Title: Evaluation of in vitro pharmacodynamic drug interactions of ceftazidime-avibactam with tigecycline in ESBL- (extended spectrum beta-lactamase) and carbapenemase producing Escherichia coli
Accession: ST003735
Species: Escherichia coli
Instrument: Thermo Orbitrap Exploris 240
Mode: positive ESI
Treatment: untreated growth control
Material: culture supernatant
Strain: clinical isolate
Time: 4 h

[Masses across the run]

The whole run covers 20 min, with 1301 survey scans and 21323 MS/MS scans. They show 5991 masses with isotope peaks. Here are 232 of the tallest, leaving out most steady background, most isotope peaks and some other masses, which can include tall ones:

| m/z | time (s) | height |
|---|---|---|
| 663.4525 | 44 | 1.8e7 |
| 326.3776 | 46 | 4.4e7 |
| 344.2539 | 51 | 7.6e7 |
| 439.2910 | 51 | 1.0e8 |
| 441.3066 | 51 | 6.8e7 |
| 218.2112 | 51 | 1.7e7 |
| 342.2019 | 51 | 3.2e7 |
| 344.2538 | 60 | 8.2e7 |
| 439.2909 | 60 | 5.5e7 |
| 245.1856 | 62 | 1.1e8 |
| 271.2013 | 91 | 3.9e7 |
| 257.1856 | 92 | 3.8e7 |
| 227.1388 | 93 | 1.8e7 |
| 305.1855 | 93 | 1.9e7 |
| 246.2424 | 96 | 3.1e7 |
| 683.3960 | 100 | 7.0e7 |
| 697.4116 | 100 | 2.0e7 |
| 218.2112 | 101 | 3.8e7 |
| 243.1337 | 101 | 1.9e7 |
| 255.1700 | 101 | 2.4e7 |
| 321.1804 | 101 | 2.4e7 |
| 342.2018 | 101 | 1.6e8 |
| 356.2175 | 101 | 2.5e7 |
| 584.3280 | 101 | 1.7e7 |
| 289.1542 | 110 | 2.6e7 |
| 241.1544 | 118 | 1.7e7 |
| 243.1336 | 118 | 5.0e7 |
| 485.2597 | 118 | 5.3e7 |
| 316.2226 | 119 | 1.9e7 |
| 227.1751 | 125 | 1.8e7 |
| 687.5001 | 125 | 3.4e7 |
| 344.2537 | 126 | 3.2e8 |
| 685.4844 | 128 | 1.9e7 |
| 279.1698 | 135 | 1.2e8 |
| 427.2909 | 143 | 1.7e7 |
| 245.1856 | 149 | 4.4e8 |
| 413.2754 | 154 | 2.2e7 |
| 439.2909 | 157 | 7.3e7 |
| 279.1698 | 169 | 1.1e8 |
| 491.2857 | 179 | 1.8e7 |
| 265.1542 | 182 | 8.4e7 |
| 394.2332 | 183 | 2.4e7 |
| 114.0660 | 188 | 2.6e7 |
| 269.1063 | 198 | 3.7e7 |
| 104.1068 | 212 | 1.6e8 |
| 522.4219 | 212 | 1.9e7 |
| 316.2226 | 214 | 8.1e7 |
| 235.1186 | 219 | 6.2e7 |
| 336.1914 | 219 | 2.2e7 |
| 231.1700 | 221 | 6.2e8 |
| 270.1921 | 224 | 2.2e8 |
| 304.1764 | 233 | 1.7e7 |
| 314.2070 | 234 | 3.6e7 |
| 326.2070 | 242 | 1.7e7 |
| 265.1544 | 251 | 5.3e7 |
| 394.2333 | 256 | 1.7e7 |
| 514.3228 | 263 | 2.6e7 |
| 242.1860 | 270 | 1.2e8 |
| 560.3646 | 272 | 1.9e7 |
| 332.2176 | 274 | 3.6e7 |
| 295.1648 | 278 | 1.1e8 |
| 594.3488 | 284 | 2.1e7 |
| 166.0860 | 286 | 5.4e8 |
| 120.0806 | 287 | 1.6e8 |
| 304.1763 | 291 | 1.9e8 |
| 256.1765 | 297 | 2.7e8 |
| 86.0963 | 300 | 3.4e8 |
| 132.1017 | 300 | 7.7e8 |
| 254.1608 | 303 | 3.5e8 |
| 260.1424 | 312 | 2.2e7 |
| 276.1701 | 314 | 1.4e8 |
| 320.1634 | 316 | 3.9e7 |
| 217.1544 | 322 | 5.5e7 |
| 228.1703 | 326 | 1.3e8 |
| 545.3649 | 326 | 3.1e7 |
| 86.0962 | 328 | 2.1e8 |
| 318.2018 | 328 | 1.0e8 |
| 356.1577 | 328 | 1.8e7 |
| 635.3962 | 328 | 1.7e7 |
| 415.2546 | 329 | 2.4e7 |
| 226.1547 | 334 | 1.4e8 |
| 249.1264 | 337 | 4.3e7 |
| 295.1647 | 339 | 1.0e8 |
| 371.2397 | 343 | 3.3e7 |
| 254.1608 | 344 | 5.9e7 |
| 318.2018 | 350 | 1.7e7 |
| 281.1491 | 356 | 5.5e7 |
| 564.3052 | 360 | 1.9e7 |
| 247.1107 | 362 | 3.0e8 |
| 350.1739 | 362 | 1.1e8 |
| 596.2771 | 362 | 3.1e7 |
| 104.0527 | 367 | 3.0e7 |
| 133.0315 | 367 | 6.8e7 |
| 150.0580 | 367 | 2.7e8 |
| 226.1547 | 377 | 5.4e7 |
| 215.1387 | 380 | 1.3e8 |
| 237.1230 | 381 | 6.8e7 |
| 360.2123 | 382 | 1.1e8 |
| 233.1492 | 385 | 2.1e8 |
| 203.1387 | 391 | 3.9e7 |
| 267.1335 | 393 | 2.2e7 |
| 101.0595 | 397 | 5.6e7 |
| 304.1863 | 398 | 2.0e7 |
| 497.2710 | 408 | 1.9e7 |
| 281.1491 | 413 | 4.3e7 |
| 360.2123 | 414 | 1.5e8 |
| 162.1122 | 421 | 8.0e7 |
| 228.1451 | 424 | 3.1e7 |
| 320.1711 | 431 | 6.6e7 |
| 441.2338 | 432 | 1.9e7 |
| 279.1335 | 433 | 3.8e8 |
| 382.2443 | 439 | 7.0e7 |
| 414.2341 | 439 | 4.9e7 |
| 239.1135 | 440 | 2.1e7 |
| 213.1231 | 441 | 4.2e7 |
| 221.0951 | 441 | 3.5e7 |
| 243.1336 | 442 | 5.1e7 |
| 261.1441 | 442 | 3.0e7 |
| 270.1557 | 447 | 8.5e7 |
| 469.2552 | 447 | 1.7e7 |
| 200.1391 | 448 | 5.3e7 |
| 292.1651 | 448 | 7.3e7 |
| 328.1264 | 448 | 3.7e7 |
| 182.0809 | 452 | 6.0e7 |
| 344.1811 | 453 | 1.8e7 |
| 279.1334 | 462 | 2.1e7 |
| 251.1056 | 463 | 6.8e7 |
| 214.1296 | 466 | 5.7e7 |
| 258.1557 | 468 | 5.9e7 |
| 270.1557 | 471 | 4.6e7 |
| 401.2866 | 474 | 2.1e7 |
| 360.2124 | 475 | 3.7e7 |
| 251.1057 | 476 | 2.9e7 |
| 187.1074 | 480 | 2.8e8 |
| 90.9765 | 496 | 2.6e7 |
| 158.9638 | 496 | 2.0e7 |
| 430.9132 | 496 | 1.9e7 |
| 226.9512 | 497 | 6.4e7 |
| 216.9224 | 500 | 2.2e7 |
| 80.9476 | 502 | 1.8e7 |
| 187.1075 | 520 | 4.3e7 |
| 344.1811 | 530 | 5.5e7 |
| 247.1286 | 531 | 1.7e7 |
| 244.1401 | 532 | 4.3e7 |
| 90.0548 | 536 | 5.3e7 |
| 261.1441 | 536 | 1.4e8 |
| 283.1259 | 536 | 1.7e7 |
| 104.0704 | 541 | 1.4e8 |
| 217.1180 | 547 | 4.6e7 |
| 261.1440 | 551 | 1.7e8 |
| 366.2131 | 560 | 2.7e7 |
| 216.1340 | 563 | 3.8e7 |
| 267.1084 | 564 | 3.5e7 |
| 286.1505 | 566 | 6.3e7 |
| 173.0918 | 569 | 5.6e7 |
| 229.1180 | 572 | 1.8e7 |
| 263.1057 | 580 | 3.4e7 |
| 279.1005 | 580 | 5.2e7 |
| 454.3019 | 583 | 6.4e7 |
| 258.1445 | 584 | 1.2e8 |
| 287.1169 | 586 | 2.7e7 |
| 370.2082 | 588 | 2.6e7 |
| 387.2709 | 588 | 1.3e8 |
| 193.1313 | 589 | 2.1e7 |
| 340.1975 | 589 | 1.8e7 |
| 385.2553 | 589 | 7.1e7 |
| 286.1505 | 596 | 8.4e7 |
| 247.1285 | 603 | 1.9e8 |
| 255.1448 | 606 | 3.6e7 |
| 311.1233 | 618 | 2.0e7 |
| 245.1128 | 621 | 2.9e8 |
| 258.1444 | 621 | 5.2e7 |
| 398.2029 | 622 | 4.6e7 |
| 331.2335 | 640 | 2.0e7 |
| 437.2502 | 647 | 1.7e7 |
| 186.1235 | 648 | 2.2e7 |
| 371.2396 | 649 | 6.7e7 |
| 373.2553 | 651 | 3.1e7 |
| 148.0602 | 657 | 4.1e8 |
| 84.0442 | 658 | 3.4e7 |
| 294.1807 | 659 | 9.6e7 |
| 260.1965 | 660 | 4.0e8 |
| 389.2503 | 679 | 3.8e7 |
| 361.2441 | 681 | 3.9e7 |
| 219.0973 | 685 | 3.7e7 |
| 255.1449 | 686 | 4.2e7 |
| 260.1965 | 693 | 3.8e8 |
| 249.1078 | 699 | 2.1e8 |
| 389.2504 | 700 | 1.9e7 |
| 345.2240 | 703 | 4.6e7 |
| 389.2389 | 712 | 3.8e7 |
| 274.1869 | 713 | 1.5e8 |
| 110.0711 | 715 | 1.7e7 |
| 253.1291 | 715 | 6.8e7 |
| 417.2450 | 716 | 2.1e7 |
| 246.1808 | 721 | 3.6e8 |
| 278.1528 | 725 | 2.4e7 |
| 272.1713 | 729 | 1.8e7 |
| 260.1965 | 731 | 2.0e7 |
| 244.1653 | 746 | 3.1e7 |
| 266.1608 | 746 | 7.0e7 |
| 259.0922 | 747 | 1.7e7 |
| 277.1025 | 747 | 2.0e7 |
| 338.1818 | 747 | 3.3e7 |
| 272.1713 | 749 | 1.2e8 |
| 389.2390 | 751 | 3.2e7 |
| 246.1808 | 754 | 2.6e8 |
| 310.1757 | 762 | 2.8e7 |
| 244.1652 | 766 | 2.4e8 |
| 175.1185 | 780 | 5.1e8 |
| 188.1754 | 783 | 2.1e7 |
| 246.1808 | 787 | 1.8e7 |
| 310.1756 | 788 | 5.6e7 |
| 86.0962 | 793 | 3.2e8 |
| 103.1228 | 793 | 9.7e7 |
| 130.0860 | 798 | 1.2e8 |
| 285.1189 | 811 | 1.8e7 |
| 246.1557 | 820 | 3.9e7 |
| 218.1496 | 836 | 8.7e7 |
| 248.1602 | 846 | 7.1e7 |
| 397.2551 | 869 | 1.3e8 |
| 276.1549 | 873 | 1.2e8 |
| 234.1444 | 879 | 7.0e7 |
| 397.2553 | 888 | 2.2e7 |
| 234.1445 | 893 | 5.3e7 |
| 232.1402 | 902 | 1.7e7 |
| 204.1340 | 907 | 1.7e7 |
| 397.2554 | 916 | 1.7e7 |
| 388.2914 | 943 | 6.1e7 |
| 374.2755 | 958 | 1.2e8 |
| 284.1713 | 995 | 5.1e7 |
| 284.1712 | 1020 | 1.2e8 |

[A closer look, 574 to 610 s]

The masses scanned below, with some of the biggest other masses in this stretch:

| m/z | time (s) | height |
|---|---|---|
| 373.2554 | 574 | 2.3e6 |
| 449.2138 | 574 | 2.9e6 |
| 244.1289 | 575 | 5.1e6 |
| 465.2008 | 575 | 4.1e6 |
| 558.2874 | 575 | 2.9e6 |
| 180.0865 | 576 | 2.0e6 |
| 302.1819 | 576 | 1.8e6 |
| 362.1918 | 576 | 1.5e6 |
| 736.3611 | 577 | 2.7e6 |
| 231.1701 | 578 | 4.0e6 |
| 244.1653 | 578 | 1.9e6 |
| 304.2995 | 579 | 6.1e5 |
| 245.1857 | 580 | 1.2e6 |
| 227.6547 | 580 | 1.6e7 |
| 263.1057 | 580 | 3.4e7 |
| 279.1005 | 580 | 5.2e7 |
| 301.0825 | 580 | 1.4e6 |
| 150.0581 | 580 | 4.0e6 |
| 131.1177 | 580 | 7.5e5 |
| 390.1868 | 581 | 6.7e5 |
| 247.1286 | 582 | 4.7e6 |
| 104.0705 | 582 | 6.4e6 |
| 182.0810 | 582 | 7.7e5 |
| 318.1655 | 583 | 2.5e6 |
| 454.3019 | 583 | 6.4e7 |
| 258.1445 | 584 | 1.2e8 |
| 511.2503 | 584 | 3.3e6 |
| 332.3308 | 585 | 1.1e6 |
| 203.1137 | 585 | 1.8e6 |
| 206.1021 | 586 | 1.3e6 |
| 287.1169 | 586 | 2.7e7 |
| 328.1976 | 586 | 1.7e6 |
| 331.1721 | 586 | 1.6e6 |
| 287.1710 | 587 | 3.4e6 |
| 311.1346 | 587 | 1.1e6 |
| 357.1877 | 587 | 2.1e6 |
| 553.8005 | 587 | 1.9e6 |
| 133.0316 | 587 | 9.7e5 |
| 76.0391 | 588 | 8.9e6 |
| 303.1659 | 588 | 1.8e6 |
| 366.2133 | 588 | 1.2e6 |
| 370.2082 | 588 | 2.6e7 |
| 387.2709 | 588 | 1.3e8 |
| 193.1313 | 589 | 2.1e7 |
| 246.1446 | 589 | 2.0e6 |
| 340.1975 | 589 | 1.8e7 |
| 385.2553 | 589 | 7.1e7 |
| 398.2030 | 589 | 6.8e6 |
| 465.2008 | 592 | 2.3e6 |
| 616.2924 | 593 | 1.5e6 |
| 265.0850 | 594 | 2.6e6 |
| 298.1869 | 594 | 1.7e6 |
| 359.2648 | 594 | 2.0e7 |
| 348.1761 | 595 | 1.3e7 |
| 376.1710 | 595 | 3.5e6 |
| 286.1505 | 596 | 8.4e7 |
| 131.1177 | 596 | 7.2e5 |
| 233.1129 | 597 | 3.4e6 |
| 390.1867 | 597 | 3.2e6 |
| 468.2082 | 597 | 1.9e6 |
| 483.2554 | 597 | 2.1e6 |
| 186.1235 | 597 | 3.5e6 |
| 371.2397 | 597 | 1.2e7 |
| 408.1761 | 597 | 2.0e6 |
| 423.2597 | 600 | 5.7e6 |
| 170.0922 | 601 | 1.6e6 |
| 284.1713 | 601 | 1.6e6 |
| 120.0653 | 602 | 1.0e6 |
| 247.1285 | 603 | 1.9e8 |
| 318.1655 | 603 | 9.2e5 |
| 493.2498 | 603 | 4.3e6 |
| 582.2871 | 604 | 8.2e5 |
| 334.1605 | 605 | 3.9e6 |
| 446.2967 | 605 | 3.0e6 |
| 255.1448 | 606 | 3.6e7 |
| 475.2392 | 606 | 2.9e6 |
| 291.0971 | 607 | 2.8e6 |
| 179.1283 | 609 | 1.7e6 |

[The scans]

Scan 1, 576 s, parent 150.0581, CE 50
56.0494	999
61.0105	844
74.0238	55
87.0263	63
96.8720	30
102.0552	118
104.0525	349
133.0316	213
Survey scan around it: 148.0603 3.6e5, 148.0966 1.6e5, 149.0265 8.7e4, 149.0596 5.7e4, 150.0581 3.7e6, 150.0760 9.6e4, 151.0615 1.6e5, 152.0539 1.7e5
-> [M+H]+ of Methionine (C5H11NO2S); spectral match. CSCCC(N)C(=O)O.
Peak formulas, by exact mass:
  56.0494 = C3H6N+
  61.0105 = C2H5S+
  102.0552 = C4H8NO2+
  104.0525 = C4H10NS+
  133.0316 = C5H9O2S+

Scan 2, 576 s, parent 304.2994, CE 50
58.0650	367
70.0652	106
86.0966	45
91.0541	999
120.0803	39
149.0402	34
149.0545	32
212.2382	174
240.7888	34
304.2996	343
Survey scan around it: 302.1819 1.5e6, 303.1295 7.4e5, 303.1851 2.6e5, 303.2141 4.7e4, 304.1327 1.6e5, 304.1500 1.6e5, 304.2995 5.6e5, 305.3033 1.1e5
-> Ion formula C21H38N+; adduct and structure open. (p = 1.00).
Peak formulas, by exact mass:
  58.0650 = C3H8N+
  70.0652 = C4H8N+
  86.0966 = C5H12N+
  91.0541 = C7H7+
  304.2996 = C21H38N+ (precursor)

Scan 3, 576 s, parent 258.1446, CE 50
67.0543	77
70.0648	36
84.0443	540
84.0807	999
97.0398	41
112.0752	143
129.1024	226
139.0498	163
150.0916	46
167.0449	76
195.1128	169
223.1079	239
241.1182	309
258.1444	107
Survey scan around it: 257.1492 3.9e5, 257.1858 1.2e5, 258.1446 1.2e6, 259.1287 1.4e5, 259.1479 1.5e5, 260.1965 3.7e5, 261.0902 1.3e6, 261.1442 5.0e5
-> Ion formula C11H20N3O4+; adduct and structure open. (p = 0.99). Class: Carboxylic acids and derivatives. May be an in-source fragment.
Peak formulas, by exact mass:
  67.0543 = C5H7+
  84.0443 = C4H6NO+
  84.0807 = C5H10N+
  97.0398 = C4H5N2O+
  112.0752 = C6H10NO+
  129.1024 = C6H13N2O+
  139.0498 = C6H7N2O2+
  150.0916 = C9H12NO+
  195.1128 = C10H15N2O2+
  223.1079 = C11H15N2O3+
  241.1182 = C11H17N2O4+
  258.1444 = C11H20N3O4+ (precursor)

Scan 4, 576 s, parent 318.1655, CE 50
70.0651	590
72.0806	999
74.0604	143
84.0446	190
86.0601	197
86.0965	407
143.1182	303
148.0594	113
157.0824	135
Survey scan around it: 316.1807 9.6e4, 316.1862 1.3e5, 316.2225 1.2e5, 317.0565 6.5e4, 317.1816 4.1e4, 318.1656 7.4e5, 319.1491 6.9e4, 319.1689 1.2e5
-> Ion C13H24N3O6+, likely [M+H]+ of C13H23N3O6; structure open. (p = 0.99).
Peak formulas, by exact mass:
  70.0651 = C4H8N+
  72.0806 = C4H10N+
  74.0604 = C3H8NO+
  84.0446 = C4H6NO+
  86.0601 = C4H8NO+
  86.0965 = C5H12N+
  143.1182 = C7H15N2O+
  148.0594 = C5H10NO4+
Ranked candidates for C13H23N3O6 [M+H]+:
  Val-Ala-Glu, CC(NC(=O)C(N)C(C)C)C(=O)NC(CCC(=O)O)C(=O)O (0.15)
  Ala-Val-Glu, CC(N)C(=O)NC(C(=O)NC(CCC(=O)O)C(=O)O)C(C)C (0.05)
  other (0.80)

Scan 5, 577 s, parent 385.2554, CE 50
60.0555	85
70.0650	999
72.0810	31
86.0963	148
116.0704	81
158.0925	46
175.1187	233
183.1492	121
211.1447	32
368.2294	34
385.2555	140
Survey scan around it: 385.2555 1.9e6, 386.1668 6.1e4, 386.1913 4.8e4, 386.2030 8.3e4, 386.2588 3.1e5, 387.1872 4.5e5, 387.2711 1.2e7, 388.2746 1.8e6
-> Ion C17H33N6O4+, likely [M+H]+ of C17H32N6O4; structure open. (p = 1.00). Class: Polypeptides.
Peak formulas, by exact mass:
  70.0650 = C4H8N+
  86.0963 = C5H12N+
  116.0704 = C5H10NO2+
  158.0925 = C6H12N3O2+
  175.1187 = C6H15N4O2+
  183.1492 = C10H19N2O+
  385.2555 = C17H33N6O4+ (precursor)
Ranked candidates for C17H32N6O4 [M+H]+:
  prolylisoleucylarginine, CCC(C)C(NC(=O)C1CCCN1)C(=O)NC(CCCN=C(N)N)C(=O)O (0.34)
  Pro-Leu-Arg, CC(C)CC(NC(=O)C1CCCN1)C(=O)NC(CCCN=C(N)N)C(=O)O (0.05)
  other (0.61)

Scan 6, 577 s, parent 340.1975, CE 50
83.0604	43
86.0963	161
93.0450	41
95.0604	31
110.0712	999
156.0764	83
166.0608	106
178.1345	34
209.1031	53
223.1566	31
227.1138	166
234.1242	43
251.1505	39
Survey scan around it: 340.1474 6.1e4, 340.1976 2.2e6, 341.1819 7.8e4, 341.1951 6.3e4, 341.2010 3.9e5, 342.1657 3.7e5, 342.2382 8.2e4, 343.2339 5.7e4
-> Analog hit: Histidinyl-Isoleucine | CCC(C)C(NC(=O)C(N)Cc1c[nH]cn1)C(=O)O | [M+H]+ | delta +71.0371 | +C3H5NO. That gives C15H25N5O4 ([M+H]+). The scaffold is a hypothesis.
Peak formulas, by exact mass:
  83.0604 = C4H7N2+
  86.0963 = C5H12N+
  93.0450 = C5H5N2+
  95.0604 = C5H7N2+
  110.0712 = C5H8N3+
  156.0764 = C6H10N3O2+
  166.0608 = C7H8N3O2+
  178.1345 = C10H16N3+
  209.1031 = C9H13N4O2+
  227.1138 = C9H15N4O3+
  251.1505 = C12H19N4O2+

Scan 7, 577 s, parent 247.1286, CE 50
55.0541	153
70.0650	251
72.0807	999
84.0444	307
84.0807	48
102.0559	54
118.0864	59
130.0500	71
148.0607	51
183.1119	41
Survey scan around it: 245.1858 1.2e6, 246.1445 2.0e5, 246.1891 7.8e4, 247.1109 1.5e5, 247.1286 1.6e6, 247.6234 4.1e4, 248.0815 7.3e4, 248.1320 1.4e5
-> Ion C10H19N2O5+, likely [M+H]+ of C10H18N2O5; structure open. (p = 0.96).
Peak formulas, by exact mass:
  55.0541 = C4H7+
  70.0650 = C4H8N+
  72.0807 = C4H10N+
  84.0444 = C4H6NO+
  84.0807 = C5H10N+
  118.0864 = C5H12NO2+
  130.0500 = C5H8NO3+
  148.0607 = C5H10NO4+
  183.1119 = C9H15N2O2+
Ranked candidates for C10H18N2O5 [M+H]+:
  gamma-glutamylvaline, CC(C)C(NC(=O)CCC(N)C(=O)O)C(=O)O (0.31)
  H-glu-val-oh, CC(C)C(NC(=O)C(N)CCC(=O)O)C(=O)O (0.06)
  2-amino-5-[[(1S)-1-carboxybutyl]amino]-5-oxopentanoic acid, CCCC(NC(=O)CCC(N)C(=O)O)C(=O)O (0.05)
  other (0.58)

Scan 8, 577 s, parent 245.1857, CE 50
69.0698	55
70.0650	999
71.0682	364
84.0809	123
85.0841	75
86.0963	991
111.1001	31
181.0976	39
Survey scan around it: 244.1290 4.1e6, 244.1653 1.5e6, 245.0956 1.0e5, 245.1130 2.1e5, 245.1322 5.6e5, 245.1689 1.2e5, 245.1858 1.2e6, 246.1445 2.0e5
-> Ion C12H25N2O3+, likely [M+H]+ of C12H24N2O3; structure open. (p = 0.94).
Peak formulas, by exact mass:
  69.0698 = C5H9+
  70.0650 = C4H8N+
  84.0809 = C5H10N+
  86.0963 = C5H12N+

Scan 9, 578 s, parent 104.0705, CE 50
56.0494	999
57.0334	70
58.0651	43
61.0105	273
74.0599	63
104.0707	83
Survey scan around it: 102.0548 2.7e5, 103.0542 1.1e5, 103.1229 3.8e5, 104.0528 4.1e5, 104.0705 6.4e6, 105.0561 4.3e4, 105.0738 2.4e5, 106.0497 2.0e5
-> Ion formula C4H10NO2+; adduct and structure open. (p = 1.00).
Peak formulas, by exact mass:
  56.0494 = C3H6N+
  57.0334 = C3H5O+
  58.0651 = C3H8N+
  74.0599 = C3H8NO+
  104.0707 = C4H10NO2+ (precursor)

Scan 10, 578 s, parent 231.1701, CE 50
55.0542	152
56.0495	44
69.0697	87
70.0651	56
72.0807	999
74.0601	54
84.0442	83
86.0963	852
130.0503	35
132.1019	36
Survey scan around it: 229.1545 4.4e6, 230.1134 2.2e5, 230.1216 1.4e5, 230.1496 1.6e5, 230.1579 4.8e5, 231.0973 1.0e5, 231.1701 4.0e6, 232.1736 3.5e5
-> Ion C11H23N2O3+, likely [M+H]+ of C11H22N2O3; structure open. (p = 0.99).
Peak formulas, by exact mass:
  55.0542 = C4H7+
  56.0495 = C3H6N+
  69.0697 = C5H9+
  70.0651 = C4H8N+
  72.0807 = C4H10N+
  74.0601 = C3H8NO+
  84.0442 = C4H6NO+
  86.0963 = C5H12N+

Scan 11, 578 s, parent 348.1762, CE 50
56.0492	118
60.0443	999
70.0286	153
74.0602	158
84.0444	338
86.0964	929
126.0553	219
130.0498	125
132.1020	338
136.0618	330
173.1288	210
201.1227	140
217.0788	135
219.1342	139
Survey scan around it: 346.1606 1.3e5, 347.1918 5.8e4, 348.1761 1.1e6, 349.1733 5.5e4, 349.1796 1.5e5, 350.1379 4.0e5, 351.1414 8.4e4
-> Ion C14H26N3O7+, likely [M+H]+ of C14H25N3O7; structure open. (p = 0.95).
Peak formulas, by exact mass:
  56.0492 = C3H6N+
  60.0443 = C2H6NO+
  70.0286 = C3H4NO+
  74.0602 = C3H8NO+
  84.0444 = C4H6NO+
  86.0964 = C5H12N+
  126.0553 = C6H8NO2+
  130.0498 = C5H8NO3+
  132.1020 = C6H14NO2+
  173.1288 = C8H17N2O2+
  201.1227 = C9H17N2O3+
  219.1342 = C9H19N2O4+

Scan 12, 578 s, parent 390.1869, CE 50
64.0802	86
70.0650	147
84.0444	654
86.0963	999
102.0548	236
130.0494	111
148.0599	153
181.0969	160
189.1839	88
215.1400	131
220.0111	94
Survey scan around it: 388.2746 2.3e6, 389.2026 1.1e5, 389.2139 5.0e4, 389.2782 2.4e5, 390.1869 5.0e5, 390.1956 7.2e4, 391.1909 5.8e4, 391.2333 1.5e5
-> Ion C16H28N3O8+, likely [M+H]+ of C16H27N3O8; structure open. (p = 0.98). Class: Carboxylic acids and derivatives.
Peak formulas, by exact mass:
  70.0650 = C4H8N+
  84.0444 = C4H6NO+
  86.0963 = C5H12N+
  102.0548 = C4H8NO2+
  130.0494 = C5H8NO3+
  148.0599 = C5H10NO4+
  181.0969 = C9H13N2O2+
  189.1839 = C11H25O2+
Ranked candidates for C16H27N3O8 [M+H]+:
  Leu-Glu-Glu, CC(C)CC(N)C(=O)NC(CCC(=O)O)C(=O)NC(CCC(=O)O)C(=O)O (0.12)
  Ile-Glu-Glu, CCC(C)C(N)C(=O)NC(CCC(=O)O)C(=O)NC(CCC(=O)O)C(=O)O (0.10)
  other (0.78)

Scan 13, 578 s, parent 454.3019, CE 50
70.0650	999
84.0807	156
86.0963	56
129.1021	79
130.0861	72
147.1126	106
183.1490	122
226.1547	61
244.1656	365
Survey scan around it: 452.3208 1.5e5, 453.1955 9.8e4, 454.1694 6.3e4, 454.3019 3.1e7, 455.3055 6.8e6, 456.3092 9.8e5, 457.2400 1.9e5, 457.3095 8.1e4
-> Ion formula C22H40N5O5+; adduct and structure open. (p = 1.00).
Peak formulas, by exact mass:
  70.0650 = C4H8N+
  84.0807 = C5H10N+
  86.0963 = C5H12N+
  129.1021 = C6H13N2O+
  130.0861 = C6H12NO2+
  147.1126 = C6H15N2O2+
  183.1490 = C10H19N2O+
  226.1547 = C11H20N3O2+
  244.1656 = C11H22N3O3+

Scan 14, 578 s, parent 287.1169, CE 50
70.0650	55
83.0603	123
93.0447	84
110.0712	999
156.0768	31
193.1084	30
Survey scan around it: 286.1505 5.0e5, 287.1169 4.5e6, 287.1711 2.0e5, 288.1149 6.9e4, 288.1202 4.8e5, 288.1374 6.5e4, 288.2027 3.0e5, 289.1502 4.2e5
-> Ion C11H19N4O3S+, likely [M+H]+ of C11H18N4O3S; structure open. (p = 1.00).
Peak formulas, by exact mass:
  70.0650 = C4H8N+
  83.0603 = C4H7N2+
  93.0447 = C5H5N2+
  110.0712 = C5H8N3+

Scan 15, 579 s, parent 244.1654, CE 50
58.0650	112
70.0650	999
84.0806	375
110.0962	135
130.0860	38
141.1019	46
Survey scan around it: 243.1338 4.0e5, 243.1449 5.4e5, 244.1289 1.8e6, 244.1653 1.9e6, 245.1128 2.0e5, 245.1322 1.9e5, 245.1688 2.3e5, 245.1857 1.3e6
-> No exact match. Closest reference: alanylprolyllysine, CC(N)C(=O)N1CCCC1C(=O)NC(CCCCN)C(=O)O ([M+H]+ 315.2027), shifted by -71.0371 (-C3H5NO). That gives C11H21N3O3 ([M+H]+). The link is tentative.
Peak formulas, by exact mass:
  58.0650 = C3H8N+
  70.0650 = C4H8N+
  84.0806 = C5H10N+
  130.0860 = C6H12NO2+
  141.1019 = C7H13N2O+

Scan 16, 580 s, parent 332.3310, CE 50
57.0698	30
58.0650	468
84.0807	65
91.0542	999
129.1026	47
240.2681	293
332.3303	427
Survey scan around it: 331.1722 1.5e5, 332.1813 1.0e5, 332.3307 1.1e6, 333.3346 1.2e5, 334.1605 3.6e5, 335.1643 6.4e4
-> Benzyl-dimethyl-tetradecylammonium, CCCCCCCCCCCCCC[N+](C)(C)Cc1ccccc1 or a close isomer (C23H42N, [M]+). (p = 0.97).
Peak formulas, by exact mass:
  58.0650 = C3H8N+
  84.0807 = C5H10N+
  91.0542 = C7H7+
  240.2681 = C16H34N+
  332.3303 = C23H42N+ (precursor)

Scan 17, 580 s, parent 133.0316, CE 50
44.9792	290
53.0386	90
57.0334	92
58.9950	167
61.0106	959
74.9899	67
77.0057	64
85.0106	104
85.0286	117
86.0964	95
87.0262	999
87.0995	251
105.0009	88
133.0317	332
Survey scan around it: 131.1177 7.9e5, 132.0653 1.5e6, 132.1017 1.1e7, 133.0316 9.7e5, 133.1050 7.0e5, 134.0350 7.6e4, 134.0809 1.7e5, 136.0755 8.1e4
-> Ion formula C5H9O2S+; adduct and structure open. (p = 1.00).
Peak formulas, by exact mass:
  44.9792 = CHS+
  53.0386 = C4H5+
  57.0334 = C3H5O+
  58.9950 = C2H3S+
  61.0106 = C2H5S+
  74.9899 = C2H3OS+
  77.0057 = C2H5OS+
  85.0106 = C4H5S+
  85.0286 = C4H5O2+
  87.0262 = C4H7S+
  105.0009 = C3H5O2S+
  133.0317 = C5H9O2S+ (precursor)

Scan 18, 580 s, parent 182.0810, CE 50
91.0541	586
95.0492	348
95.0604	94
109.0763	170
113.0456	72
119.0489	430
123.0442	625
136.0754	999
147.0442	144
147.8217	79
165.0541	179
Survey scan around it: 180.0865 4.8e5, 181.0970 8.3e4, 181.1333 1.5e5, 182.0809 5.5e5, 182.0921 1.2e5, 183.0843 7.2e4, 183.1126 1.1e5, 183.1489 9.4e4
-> Putatively Tyrosine (C9H11NO3, [M+H]+): NC(Cc1ccc(O)cc1)C(=O)O.
Peak formulas, by exact mass:
  91.0541 = C7H7+
  95.0492 = C6H7O+
  119.0489 = C8H7O+
  123.0442 = C7H7O2+
  136.0754 = C8H10NO+
  147.0442 = C9H7O2+
  165.0541 = C9H9O3+

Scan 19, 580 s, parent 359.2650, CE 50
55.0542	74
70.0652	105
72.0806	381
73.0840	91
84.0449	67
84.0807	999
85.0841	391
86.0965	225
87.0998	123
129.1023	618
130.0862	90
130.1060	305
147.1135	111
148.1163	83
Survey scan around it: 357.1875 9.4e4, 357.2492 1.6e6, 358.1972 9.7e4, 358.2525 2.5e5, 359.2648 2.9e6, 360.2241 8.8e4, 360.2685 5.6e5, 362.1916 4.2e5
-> Ion C17H35N4O4+, likely [M+H]+ of C17H34N4O4; structure open. (p = 0.97).
Peak formulas, by exact mass:
  55.0542 = C4H7+
  70.0652 = C4H8N+
  72.0806 = C4H10N+
  84.0449 = C4H6NO+
  84.0807 = C5H10N+
  86.0965 = C5H12N+
  129.1023 = C6H13N2O+
  130.0862 = C6H12NO2+
  147.1135 = C6H15N2O2+

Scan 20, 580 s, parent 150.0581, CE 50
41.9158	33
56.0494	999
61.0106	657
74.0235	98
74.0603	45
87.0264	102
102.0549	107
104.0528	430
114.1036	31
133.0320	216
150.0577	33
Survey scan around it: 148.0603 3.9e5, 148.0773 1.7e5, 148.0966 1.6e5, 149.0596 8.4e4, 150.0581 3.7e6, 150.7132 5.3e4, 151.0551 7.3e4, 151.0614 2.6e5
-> Neutral formula C5H11NO2S ([M+H]+); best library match Methionine, SMILES CSCCC(N)C(=O)O.
Peak formulas, by exact mass:
  56.0494 = C3H6N+
  61.0106 = C2H5S+
  74.0235 = C2H4NO2+
  74.0603 = C3H8NO+
  87.0264 = C4H7S+
  102.0549 = C4H8NO2+
  104.0528 = C4H10NS+
  133.0320 = C5H9O2S+
  150.0577 = C5H12NO2S+ (precursor)

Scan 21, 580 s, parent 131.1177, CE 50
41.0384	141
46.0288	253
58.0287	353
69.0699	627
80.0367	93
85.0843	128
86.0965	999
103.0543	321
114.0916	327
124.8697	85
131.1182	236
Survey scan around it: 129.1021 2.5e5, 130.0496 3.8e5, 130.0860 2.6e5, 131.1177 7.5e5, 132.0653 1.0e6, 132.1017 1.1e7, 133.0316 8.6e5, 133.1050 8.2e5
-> Ion C6H15N2O+, likely [M+H]+ of C6H14N2O; structure open. (p = 0.97). Class: Carboxylic acids and derivatives.
Peak formulas, by exact mass:
  41.0384 = C3H5+
  46.0288 = CH4NO+
  58.0287 = C2H4NO+
  69.0699 = C5H9+
  86.0965 = C5H12N+
  114.0916 = C6H12NO+
  131.1182 = C6H15N2O+ (precursor)
Ranked candidates for C6H14N2O [M+H]+:
  N-(5-aminopentyl)formamide, NCCCCCNC=O (0.45)
  other (0.55)

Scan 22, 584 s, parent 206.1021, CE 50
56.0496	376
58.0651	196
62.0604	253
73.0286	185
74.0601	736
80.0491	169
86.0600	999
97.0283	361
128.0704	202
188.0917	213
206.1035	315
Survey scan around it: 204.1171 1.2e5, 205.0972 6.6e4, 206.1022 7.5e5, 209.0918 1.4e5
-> Ion C8H16NO5+, likely [M+H]+ of C8H15NO5; structure open. This scan alone may not settle the call. (p = 0.72).
Peak formulas, by exact mass:
  56.0496 = C3H6N+
  58.0651 = C3H8N+
  62.0604 = C2H8NO+
  73.0286 = C3H5O2+
  74.0601 = C3H8NO+
  80.0491 = C5H6N+
  86.0600 = C4H8NO+
  97.0283 = C5H5O2+
  128.0704 = C6H10NO2+
  188.0917 = C8H14NO4+
  206.1035 = C8H16NO5+ (precursor)
Ranked candidates for C8H15NO5 [M+H]+:
  CNC1C2OCC(CO)(O2)C(O)C1O (0.06)
  CC(=O)N(C)C1C(O)OC(CO)C1O (in silico) (0.06)
  other (0.88)

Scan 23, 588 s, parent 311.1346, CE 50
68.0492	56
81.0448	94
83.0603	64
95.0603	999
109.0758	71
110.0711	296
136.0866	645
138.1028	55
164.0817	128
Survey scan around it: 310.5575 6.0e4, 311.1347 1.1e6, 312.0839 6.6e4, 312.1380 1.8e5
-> Ion formula probably C13H19N4O5+. (p = 0.85).
Peak formulas, by exact mass:
  68.0492 = C4H6N+
  81.0448 = C4H5N2+
  83.0603 = C4H7N2+
  95.0603 = C5H7N2+
  109.0758 = C6H9N2+
  110.0711 = C5H8N3+
  136.0866 = C7H10N3+
  138.1028 = C7H12N3+
  164.0817 = C8H10N3O+

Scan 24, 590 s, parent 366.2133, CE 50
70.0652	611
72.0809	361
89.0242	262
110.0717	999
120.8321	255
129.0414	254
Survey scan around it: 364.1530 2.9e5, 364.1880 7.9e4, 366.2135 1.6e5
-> Ion formula probably C17H28N5O4+. (p = 0.63).
Peak formulas, by exact mass:
  70.0652 = C4H8N+
  72.0809 = C4H10N+
  89.0242 = C3H5O3+
  110.0717 = C5H8N3+
Ranked candidates for C17H27N5O4 [M+H]+:
  COC(=O)C(NC(=O)C1CCCN1C(=O)C(N)Cc1cnc[nH]1)C(C)C (in silico) (0.09)
  CC(C)CC(NC(=O)C1CCCN1C(=O)C(N)Cc1cnc[nH]1)C(=O)O (0.06)
  other (0.85)

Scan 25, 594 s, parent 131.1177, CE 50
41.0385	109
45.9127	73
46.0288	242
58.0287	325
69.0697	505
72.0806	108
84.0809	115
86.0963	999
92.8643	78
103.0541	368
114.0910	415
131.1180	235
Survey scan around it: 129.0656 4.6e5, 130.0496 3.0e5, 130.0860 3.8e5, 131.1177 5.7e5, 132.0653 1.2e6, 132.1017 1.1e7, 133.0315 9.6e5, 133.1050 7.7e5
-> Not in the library, but it fragments like C3 1 N-Acyl Cadaverine (C=CC(=O)NCCCCCN) offset by -26.0157 = -C2H2. That gives C6H14N2O ([M+H]+). The link is tentative.
Peak formulas, by exact mass:
  46.0288 = CH4NO+
  58.0287 = C2H4NO+
  69.0697 = C5H9+
  72.0806 = C4H10N+
  84.0809 = C5H10N+
  86.0963 = C5H12N+
  114.0910 = C6H12NO+
  131.1180 = C6H15N2O+ (precursor)

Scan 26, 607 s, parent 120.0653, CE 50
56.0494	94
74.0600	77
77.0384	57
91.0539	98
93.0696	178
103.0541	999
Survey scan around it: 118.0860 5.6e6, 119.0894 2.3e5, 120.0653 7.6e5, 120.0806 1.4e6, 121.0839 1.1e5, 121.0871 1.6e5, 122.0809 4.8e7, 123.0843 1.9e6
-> Ion formula C4H10NO3+; adduct and structure open. The spectrum may be mixed.

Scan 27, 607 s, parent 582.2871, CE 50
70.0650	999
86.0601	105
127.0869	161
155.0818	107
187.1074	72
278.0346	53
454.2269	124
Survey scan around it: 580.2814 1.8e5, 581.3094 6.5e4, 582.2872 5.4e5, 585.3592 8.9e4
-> Ion formula probably C25H40N7O9+. (p = 0.57).
Peak formulas, by exact mass:
  70.0650 = C4H8N+
  86.0601 = C4H8NO+
  127.0869 = C6H11N2O+
  155.0818 = C7H11N2O2+
  187.1074 = C8H15N2O3+

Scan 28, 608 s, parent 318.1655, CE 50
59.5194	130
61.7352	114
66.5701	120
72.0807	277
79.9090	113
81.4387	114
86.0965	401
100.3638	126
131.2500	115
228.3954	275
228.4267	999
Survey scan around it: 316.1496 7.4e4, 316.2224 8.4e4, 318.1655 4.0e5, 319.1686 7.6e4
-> Ion formula probably C13H24N3O6+. This scan alone may not settle the call. Some main peaks are unassigned, so the spectrum may be mixed.

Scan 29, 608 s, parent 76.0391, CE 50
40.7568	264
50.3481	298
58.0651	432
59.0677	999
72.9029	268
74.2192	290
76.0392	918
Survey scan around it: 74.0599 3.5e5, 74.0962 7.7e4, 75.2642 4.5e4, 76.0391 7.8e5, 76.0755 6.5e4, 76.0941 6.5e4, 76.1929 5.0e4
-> Ion formula probably C2H6NO2+. Some main peaks are unassigned, so the spectrum may be mixed.

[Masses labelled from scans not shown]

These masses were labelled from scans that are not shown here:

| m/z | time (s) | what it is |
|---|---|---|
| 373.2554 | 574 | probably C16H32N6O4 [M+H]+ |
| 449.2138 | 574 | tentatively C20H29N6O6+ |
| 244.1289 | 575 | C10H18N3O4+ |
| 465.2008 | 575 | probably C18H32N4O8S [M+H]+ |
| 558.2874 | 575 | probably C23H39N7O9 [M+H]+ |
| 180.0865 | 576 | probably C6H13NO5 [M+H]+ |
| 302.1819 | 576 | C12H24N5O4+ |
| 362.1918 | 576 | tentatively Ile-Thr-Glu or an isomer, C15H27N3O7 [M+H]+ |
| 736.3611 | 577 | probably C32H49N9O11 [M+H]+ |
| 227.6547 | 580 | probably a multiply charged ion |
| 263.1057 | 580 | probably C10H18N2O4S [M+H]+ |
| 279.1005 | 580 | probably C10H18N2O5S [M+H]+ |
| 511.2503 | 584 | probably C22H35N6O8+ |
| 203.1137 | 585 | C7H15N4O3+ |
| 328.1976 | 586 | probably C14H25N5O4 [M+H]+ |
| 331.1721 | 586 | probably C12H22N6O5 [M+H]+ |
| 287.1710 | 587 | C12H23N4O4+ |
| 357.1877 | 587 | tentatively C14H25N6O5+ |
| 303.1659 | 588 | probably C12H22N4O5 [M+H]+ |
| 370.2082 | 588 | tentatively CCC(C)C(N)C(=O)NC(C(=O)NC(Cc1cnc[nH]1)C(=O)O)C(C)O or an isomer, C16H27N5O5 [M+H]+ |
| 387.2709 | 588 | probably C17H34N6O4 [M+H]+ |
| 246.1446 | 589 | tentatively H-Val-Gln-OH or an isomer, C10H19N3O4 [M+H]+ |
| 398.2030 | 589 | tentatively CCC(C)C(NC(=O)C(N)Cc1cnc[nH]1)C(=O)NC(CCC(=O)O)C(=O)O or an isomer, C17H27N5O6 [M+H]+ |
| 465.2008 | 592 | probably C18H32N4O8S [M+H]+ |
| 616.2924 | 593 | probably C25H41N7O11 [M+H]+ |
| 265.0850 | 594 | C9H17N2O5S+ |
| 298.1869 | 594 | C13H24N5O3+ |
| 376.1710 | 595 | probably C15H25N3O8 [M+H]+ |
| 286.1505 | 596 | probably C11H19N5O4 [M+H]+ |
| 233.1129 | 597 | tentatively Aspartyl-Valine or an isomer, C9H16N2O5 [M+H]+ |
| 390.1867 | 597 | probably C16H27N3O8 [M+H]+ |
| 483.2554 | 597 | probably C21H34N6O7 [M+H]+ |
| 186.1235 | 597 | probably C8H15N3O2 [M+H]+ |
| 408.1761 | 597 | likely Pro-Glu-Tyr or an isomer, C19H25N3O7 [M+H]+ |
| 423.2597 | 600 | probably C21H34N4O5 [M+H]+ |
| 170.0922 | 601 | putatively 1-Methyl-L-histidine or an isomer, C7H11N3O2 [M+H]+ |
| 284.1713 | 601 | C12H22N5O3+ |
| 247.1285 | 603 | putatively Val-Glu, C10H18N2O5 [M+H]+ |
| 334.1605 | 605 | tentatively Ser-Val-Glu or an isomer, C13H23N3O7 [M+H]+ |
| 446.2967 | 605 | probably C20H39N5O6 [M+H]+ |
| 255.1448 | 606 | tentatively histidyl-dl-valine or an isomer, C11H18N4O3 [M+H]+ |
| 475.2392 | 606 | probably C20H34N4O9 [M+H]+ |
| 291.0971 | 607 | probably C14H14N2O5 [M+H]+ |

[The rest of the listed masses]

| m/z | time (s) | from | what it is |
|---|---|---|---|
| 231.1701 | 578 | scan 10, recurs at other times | probably C11H22N2O3 [M+H]+ (perhaps background, or a peak's tail) |
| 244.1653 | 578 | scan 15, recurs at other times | probably C11H21N3O3 [M+H]+ (perhaps background, or a peak's tail) |
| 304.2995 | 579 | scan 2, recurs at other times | C21H38N+ (perhaps background, or a peak's tail) |
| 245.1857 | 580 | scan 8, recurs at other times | probably C12H24N2O3 [M+H]+ (perhaps background, or a peak's tail) |
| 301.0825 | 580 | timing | probably [M+Na]+ of the molecule that gives 279.1005 (C10H18N2O5S) |
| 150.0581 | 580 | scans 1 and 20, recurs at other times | putatively Methionine, C5H11NO2S [M+H]+ (perhaps background, or a peak's tail) |
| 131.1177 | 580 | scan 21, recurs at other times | probably C6H14N2O [M+H]+ (perhaps background, or a peak's tail) |
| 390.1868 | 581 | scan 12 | probably C16H27N3O8 [M+H]+ |
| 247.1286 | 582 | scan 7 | probably C10H18N2O5 [M+H]+ |
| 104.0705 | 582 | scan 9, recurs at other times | C4H10NO2+ (perhaps background, or a peak's tail) |
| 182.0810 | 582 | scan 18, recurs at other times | putatively Tyrosine, C9H11NO3 [M+H]+ (perhaps background, or a peak's tail) |
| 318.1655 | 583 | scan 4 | probably C13H23N3O6 [M+H]+ |
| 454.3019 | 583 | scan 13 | C22H40N5O5+ |
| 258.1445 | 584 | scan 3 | C11H20N3O4+ |
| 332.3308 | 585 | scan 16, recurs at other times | Benzyl-dimethyl-tetradecylammonium or an isomer, C23H42N [M]+, usually a lab contaminant (perhaps background, or a peak's tail) |
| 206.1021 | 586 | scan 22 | probably C8H15NO5 [M+H]+ |
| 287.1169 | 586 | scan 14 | probably C11H18N4O3S [M+H]+ |
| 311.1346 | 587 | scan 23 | tentatively C13H19N4O5+ |
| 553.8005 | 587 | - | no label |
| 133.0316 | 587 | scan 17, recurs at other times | C5H9O2S+ (perhaps background, or a peak's tail) |
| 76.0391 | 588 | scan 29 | tentatively C2H6NO2+ (the spectrum may be mixed) |
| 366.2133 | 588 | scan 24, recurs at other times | tentatively C17H28N5O4+ (perhaps background, or a peak's tail) |
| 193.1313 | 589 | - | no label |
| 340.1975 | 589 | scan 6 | probably C15H25N5O4 [M+H]+ |
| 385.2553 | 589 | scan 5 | probably C17H32N6O4 [M+H]+ |
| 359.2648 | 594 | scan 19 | probably C17H34N4O4 [M+H]+ |
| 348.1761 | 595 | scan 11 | probably C14H25N3O7 [M+H]+ |
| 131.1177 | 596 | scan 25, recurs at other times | probably C6H14N2O [M+H]+ (perhaps background, or a peak's tail) |
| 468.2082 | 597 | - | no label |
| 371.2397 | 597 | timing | probably [2M+H]+ of the molecule that gives 186.1235 (C8H15N3O2) |
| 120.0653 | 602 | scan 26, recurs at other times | probably C4H10NO3+ (the spectrum may be mixed) (perhaps background, or a peak's tail) |
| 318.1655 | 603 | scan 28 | tentatively C13H24N3O6+ (the spectrum may be mixed) |
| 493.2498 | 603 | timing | probably [2M+H]+ of the molecule that gives 247.1285 (putatively Val-Glu) |
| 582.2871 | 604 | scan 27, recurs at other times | tentatively C25H40N7O9+ (perhaps background, or a peak's tail) |
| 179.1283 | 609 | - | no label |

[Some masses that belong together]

- At 580 s, 2 masses probably come from one molecule, C10H18N2O5S: 279.1005 [M+H]+ and 301.0825 [M+Na]+.
- At 597 s, 2 masses probably come from one molecule, C8H15N3O2: 186.1235 [M+H]+ and 371.2397 [2M+H]+.
- At 603 s, 2 masses probably come from one molecule, putatively Val-Glu (C10H18N2O5): 247.1285 [M+H]+ and 493.2498 [2M+H]+.